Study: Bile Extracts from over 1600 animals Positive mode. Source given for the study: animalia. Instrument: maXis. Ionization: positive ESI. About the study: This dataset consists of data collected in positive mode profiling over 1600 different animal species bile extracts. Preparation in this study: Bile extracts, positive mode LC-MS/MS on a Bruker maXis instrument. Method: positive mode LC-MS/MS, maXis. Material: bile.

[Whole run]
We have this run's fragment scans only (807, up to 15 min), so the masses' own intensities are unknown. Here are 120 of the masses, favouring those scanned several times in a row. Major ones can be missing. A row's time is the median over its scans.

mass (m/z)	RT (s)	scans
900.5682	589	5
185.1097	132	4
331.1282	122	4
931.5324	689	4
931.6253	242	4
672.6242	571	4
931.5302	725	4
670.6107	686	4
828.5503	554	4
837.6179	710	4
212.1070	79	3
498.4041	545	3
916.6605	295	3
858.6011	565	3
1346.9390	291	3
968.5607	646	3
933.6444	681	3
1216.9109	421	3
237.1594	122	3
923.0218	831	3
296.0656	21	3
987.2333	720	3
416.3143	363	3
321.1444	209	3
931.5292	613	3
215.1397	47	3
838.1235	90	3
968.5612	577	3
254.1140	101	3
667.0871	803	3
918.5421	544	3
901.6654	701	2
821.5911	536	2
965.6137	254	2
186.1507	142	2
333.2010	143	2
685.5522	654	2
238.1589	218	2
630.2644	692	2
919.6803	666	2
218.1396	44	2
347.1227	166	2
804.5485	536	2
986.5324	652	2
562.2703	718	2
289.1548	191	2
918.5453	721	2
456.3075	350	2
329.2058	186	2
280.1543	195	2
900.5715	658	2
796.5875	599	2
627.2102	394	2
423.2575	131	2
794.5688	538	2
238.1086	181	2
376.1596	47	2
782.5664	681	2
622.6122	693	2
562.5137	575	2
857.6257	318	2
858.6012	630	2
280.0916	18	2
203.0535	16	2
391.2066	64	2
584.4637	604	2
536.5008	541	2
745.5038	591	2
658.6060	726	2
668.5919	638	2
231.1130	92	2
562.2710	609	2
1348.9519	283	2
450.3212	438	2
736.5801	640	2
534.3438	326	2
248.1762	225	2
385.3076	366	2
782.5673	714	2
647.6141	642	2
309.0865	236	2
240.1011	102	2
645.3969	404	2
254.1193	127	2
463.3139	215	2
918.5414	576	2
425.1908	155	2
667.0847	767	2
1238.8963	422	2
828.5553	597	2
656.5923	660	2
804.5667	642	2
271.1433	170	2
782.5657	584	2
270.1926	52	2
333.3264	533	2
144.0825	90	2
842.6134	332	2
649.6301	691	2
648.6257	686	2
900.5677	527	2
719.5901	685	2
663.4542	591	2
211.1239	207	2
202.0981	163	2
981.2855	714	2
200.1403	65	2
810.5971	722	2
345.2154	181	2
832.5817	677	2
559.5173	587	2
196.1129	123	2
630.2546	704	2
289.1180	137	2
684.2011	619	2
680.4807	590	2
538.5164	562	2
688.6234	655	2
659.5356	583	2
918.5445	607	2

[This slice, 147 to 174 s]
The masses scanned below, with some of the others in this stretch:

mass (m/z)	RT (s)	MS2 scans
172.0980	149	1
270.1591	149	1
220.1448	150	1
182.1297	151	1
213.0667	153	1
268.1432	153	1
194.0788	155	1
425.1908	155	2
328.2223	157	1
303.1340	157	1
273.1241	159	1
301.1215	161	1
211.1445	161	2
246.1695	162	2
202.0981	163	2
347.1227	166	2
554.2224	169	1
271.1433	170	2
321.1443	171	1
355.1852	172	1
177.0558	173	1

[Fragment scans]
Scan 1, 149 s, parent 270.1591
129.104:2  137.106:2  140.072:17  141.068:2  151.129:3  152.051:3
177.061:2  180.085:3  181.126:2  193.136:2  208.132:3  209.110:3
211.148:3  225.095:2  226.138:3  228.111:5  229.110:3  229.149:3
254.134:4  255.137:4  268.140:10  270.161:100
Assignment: No formula scored well. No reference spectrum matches.

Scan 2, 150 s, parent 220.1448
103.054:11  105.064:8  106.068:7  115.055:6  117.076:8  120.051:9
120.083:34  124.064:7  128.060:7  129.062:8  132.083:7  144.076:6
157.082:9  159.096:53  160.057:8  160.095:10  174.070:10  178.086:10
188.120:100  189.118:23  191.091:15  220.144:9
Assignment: C12H18N3O+; most likely C12H17N3O as [M+H]+. No structure assigned. This scan alone may not settle the call. (p = 0.71).
Peak assignments:
  m/z 103.054 C8H7+
  m/z 115.055 C9H7+
  m/z 120.083 C8H10N+
  m/z 188.120 C11H14N3+ loss of CH4O
  m/z 220.144 C12H18N3O+ precursor

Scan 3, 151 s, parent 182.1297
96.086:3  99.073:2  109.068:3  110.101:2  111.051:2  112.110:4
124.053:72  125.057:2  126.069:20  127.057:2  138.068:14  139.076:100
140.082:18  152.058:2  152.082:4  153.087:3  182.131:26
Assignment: C9H16N3O+; most likely C9H15N3O as [M+H]+. No structure assigned. This scan alone may not settle the call. (p = 0.91).
Peak assignments:
  m/z 140.082 C6H10N3O+ loss of C3H6
  m/z 182.131 C9H16N3O+ precursor

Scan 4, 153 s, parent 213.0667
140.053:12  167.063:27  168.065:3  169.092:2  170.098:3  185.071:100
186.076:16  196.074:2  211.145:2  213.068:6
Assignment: C12H9N2O2+; most likely C12H8N2O2 as [M+H]+. No structure assigned. This scan alone may not settle the call. (p = 0.79).
Peak assignments:
  m/z 185.071 C11H9N2O+ loss of CO
  m/z 213.068 C12H9N2O2+ precursor
Chance of each structure for C12H8N2O2 [M+H]+:
  9H-beta-carboline-3-carboxylic acid, O=C(O)c1cc2c3ccccc3nc-2c[nH]1 (0.11)
  9H-pyrido[3,4-b]indole-3-carboxylic acid, O=C(O)c1cc2c(cn1)[nH]c1ccccc12 (0.04)
  none of these (0.85)

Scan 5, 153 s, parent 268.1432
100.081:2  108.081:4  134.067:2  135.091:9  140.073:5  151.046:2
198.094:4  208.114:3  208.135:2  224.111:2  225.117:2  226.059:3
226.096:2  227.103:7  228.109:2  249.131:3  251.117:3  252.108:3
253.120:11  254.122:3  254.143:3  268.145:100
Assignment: Tentative composition C16H18N3O+.

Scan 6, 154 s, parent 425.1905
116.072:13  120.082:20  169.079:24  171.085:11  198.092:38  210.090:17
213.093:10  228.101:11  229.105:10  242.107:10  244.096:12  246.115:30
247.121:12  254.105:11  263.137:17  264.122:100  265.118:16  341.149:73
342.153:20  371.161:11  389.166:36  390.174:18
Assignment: Tentative composition C20H29N2O8+. (p = 0.68).
Peak assignments:
  m/z 116.072 C5H10NO2+
  m/z 120.082 C8H10N+
  m/z 198.092 C13H12NO+
  m/z 213.093 C14H13O2+
  m/z 228.101 C14H14NO2+
  m/z 229.105 C6H17N2O7+
  m/z 244.096 C14H14NO3+
  m/z 246.115 C14H16NO3+
  m/z 254.105 C12H16NO5+
  m/z 265.118 C13H17N2O4+
  m/z 371.161 C20H23N2O5+ loss of 3 H2O
Chance of each structure for C20H28N2O8 [M+H]+:
  O=C(CNC(Cc1ccccc1)C(=O)N1CCCC1C(=O)O)C(O)C(O)C(O)CO (in silico) (0.17)
  none of these (0.83)

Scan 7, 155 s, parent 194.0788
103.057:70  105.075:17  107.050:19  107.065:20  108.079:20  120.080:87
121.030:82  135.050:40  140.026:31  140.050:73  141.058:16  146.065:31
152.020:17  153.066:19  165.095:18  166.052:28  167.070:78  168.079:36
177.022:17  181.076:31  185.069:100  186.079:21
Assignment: Precursor loses C2H2O3 to 120.080, C3H2O3 to 108.079. No formula scored well. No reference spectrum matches.

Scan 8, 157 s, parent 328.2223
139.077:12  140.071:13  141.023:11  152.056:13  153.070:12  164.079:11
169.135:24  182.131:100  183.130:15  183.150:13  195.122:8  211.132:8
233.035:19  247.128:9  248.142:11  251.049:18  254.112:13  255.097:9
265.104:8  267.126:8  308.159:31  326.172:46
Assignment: C16H30N3O4+; most likely C16H29N3O4 as [M+H]+. No structure assigned. This scan alone may not settle the call. (p = 0.91).
Peak assignments:
  m/z 139.077 C8H11O2+
  m/z 140.071 C7H10NO2+
  m/z 153.070 C12H9+
  m/z 169.135 C9H17N2O+
  m/z 182.131 C9H16N3O+
  m/z 183.150 C10H19N2O+
  m/z 248.142 C13H18N3O2+

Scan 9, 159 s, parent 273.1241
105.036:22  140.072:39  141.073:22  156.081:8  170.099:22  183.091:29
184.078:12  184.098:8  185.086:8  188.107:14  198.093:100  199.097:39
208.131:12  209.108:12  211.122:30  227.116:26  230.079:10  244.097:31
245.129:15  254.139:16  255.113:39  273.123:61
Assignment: C15H17N2O3+; most likely C15H16N2O3 as [M+H]+. No structure assigned. (p = 0.75).
Peak assignments:
  m/z 140.072 C7H10NO2+
  m/z 156.081 C11H10N+
  m/z 170.099 C12H12N+
  m/z 183.091 C12H11N2+ loss of C3H6O3
  m/z 184.078 C12H10NO+ loss of C3H7NO2
  m/z 184.098 C9H14NO3+ loss of C6H3N
  m/z 188.107 C12H14NO+ loss of C3H3NO2
  m/z 198.093 C13H12NO+ loss of C2H5NO2
  m/z 209.108 C14H13N2+ loss of CH2O2 + H2O
  m/z 211.122 C14H15N2+ loss of CH2O3
  m/z 244.097 C14H14NO3+ loss of CH3N
  m/z 245.129 C14H17N2O2+ loss of CO
  m/z 255.113 C15H15N2O2+ loss of H2O
  m/z 273.123 C15H17N2O3+ precursor

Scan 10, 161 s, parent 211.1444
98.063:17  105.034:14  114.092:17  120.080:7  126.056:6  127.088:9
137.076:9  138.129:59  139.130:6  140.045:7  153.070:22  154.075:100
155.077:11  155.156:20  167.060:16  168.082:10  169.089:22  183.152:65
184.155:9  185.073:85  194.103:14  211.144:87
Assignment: [M+H]+ of C11H18N2O2; a weak lead is Cyclo(proline-leucine), CC(C)CC1NC(=O)C2CCCN2C1=O or something close to it.

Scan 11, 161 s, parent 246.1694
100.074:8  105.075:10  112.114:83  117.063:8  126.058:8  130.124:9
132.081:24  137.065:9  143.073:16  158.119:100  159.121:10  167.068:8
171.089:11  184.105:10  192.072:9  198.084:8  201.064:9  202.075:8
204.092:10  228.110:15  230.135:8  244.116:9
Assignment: Tentative composition C12H24NO4+. (p = 0.89).
Peak assignments:
  m/z 112.114 C7H14N+
  m/z 130.124 C7H16NO+
  m/z 132.081 C9H10N+
  m/z 158.119 C8H16NO2+ loss of C4H8O2

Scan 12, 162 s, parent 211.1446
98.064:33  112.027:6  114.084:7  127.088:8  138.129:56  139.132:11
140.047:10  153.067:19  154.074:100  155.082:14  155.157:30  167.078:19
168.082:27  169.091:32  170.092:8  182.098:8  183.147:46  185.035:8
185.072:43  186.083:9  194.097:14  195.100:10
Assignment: [M+H]+ of C11H18N2O2; a weak lead is Cyclo(proline-leucine), CC(C)CC1NC(=O)C2CCCN2C1=O or something close to it.

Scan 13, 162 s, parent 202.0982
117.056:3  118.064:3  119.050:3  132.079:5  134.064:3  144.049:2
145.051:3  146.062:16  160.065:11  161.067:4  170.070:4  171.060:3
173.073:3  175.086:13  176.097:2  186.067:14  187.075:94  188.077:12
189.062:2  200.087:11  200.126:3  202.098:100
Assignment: The ion is C11H12N3O+. This scan alone may not settle the call. (p = 0.94).
Peak assignments:
  m/z 146.062 C9H8NO+ loss of C2H4N2
  m/z 175.086 C10H11N2O+ loss of HCN
  m/z 186.067 C10H8N3O+ loss of CH4
  m/z 202.098 C11H12N3O+ precursor

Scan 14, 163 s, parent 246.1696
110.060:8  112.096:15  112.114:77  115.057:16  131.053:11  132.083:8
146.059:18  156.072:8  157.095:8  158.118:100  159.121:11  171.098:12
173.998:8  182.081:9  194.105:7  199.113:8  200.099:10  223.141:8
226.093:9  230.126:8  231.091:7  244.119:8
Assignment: The ion is C12H24NO4+.

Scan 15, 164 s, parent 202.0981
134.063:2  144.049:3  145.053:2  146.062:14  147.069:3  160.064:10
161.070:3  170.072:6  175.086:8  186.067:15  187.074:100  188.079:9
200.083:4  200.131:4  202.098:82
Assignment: Probably not a sample metabolite as such: calcium adduct ion, CaC7H18N2O2+. (p = 0.53)

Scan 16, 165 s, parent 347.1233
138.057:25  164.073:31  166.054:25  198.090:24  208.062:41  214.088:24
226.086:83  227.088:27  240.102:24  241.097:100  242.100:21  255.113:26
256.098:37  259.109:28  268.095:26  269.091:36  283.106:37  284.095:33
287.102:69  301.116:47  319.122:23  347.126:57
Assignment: C17H19N2O6+; most likely C17H18N2O6 as [M+H]+. No structure assigned. (p = 0.76).
Peak assignments:
  m/z 208.062 C10H10NO4+
  m/z 214.088 C13H12NO2+
  m/z 226.086 C14H12NO2+
  m/z 240.102 C15H14NO2+
  m/z 241.097 C14H13N2O2+
  m/z 255.113 C15H15N2O2+ loss of C2H4O4
  m/z 256.098 C15H14NO3+ loss of C2H5NO3
  m/z 259.109 C14H15N2O3+ loss of C3H4O3
  m/z 284.095 C16H14NO4+ loss of CH5NO2
  m/z 287.102 C15H15N2O4+ loss of C2H4O2
  m/z 347.126 C17H19N2O6+ precursor

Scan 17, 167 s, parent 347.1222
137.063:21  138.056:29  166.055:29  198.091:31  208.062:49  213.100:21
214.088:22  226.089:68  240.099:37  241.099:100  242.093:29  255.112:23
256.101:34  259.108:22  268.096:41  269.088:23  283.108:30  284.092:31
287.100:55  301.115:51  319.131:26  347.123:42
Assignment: Tentative composition C17H19N2O6+. (p = 0.53).
Peak assignments:
  m/z 138.056 C7H8NO2+
  m/z 198.091 C13H12NO+
  m/z 208.062 C10H10NO4+
  m/z 214.088 C13H12NO2+
  m/z 226.089 C14H12NO2+
  m/z 241.099 C14H13N2O2+
  m/z 259.108 C14H15N2O3+ loss of C3H4O3
  m/z 283.108 C16H15N2O3+ loss of CH2O2 + H2O
  m/z 284.092 C16H14NO4+ loss of CH5NO2
  m/z 319.131 C16H19N2O5+ loss of CO
  m/z 347.123 C17H19N2O6+ precursor

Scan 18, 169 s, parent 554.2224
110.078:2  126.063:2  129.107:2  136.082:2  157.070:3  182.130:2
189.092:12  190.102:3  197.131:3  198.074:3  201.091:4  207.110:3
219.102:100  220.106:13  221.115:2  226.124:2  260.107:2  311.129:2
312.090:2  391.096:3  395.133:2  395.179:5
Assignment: C26H36NO12+; most likely C26H32O12 as [M+NH4]+. No structure assigned. (p = 0.78).
Peak assignments:
  m/z 189.092 C12H13O2+
  m/z 219.102 C13H15O3+

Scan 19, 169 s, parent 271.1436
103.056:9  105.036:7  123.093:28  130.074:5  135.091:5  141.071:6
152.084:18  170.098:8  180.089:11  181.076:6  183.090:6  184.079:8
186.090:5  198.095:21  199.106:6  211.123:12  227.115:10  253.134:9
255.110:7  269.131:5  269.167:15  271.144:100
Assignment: Tentative composition C16H19N2O2+.

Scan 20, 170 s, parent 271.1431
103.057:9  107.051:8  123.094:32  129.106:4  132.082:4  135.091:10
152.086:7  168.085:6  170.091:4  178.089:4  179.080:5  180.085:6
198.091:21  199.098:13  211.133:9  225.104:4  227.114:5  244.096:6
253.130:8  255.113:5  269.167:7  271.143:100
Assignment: C16H19N2O2+; most likely C16H18N2O2 as [M+H]+. No structure assigned.

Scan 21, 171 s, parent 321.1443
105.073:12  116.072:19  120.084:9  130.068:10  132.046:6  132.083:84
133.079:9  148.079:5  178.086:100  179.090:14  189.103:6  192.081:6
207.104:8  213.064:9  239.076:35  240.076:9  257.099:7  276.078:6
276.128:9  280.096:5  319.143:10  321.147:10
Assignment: Tentative composition C16H21N2O5+. Some main peaks are unassigned, so the spectrum may be mixed.

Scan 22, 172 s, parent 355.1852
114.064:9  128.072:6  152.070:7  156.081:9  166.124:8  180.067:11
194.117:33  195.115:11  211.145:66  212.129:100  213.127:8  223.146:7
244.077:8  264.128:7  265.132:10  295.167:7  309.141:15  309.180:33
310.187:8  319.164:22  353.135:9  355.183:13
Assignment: Tentative composition C17H27N2O6+. (p = 0.82).
Peak assignments:
  m/z 128.072 C6H10NO2+
  m/z 152.070 C8H10NO2+
  m/z 156.081 C11H10N+
  m/z 166.124 C10H16NO+
  m/z 180.067 C9H10NO3+
  m/z 194.117 C11H16NO2+
  m/z 195.115 C10H15N2O2+
  m/z 211.145 C11H19N2O2+
  m/z 212.129 C11H18NO3+
  m/z 213.127 C15H17O+
  m/z 223.146 C12H19N2O2+
  m/z 295.167 C15H23N2O4+ loss of C2H4O2
  m/z 309.180 C16H25N2O4+ loss of CH2O2
Chance of each structure:
  CC(C)CC1C(=O)N2CCCC2C2(O)OC(C(=O)O)(C(C)C)C(=O)N12 as [M+H]+ (0.20)
  CC(=O)Oc1cc(CC(NC(C)C)OC(C)=O)cc(OC(C)=O)c1 as [M+NH4]+ (0.04)
  none of these (0.76)

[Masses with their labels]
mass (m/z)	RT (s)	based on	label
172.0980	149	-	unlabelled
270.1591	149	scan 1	unlabelled
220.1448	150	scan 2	probably C12H17N3O [M+H]+
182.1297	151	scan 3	probably C9H15N3O [M+H]+
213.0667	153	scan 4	probably C12H8N2O2 [M+H]+
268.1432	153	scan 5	tentatively C16H18N3O+
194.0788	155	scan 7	unlabelled
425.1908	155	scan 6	tentatively C20H29N2O8+
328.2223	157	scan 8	probably C16H29N3O4 [M+H]+
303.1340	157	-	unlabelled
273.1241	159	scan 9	probably C15H16N2O3 [M+H]+
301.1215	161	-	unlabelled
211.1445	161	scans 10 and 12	tentatively Cyclo(proline-leucine) or an isomer, C11H18N2O2 [M+H]+
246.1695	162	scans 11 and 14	tentatively C12H24NO4+
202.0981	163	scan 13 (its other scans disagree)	probably C11H12N3O+
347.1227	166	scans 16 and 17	probably C17H18N2O6 [M+H]+
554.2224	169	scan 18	probably C26H32O12 [M+NH4]+
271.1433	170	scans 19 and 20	probably C16H18N2O2 [M+H]+
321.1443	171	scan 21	tentatively C16H21N2O5+ (the spectrum may be mixed)
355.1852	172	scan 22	tentatively C17H27N2O6+
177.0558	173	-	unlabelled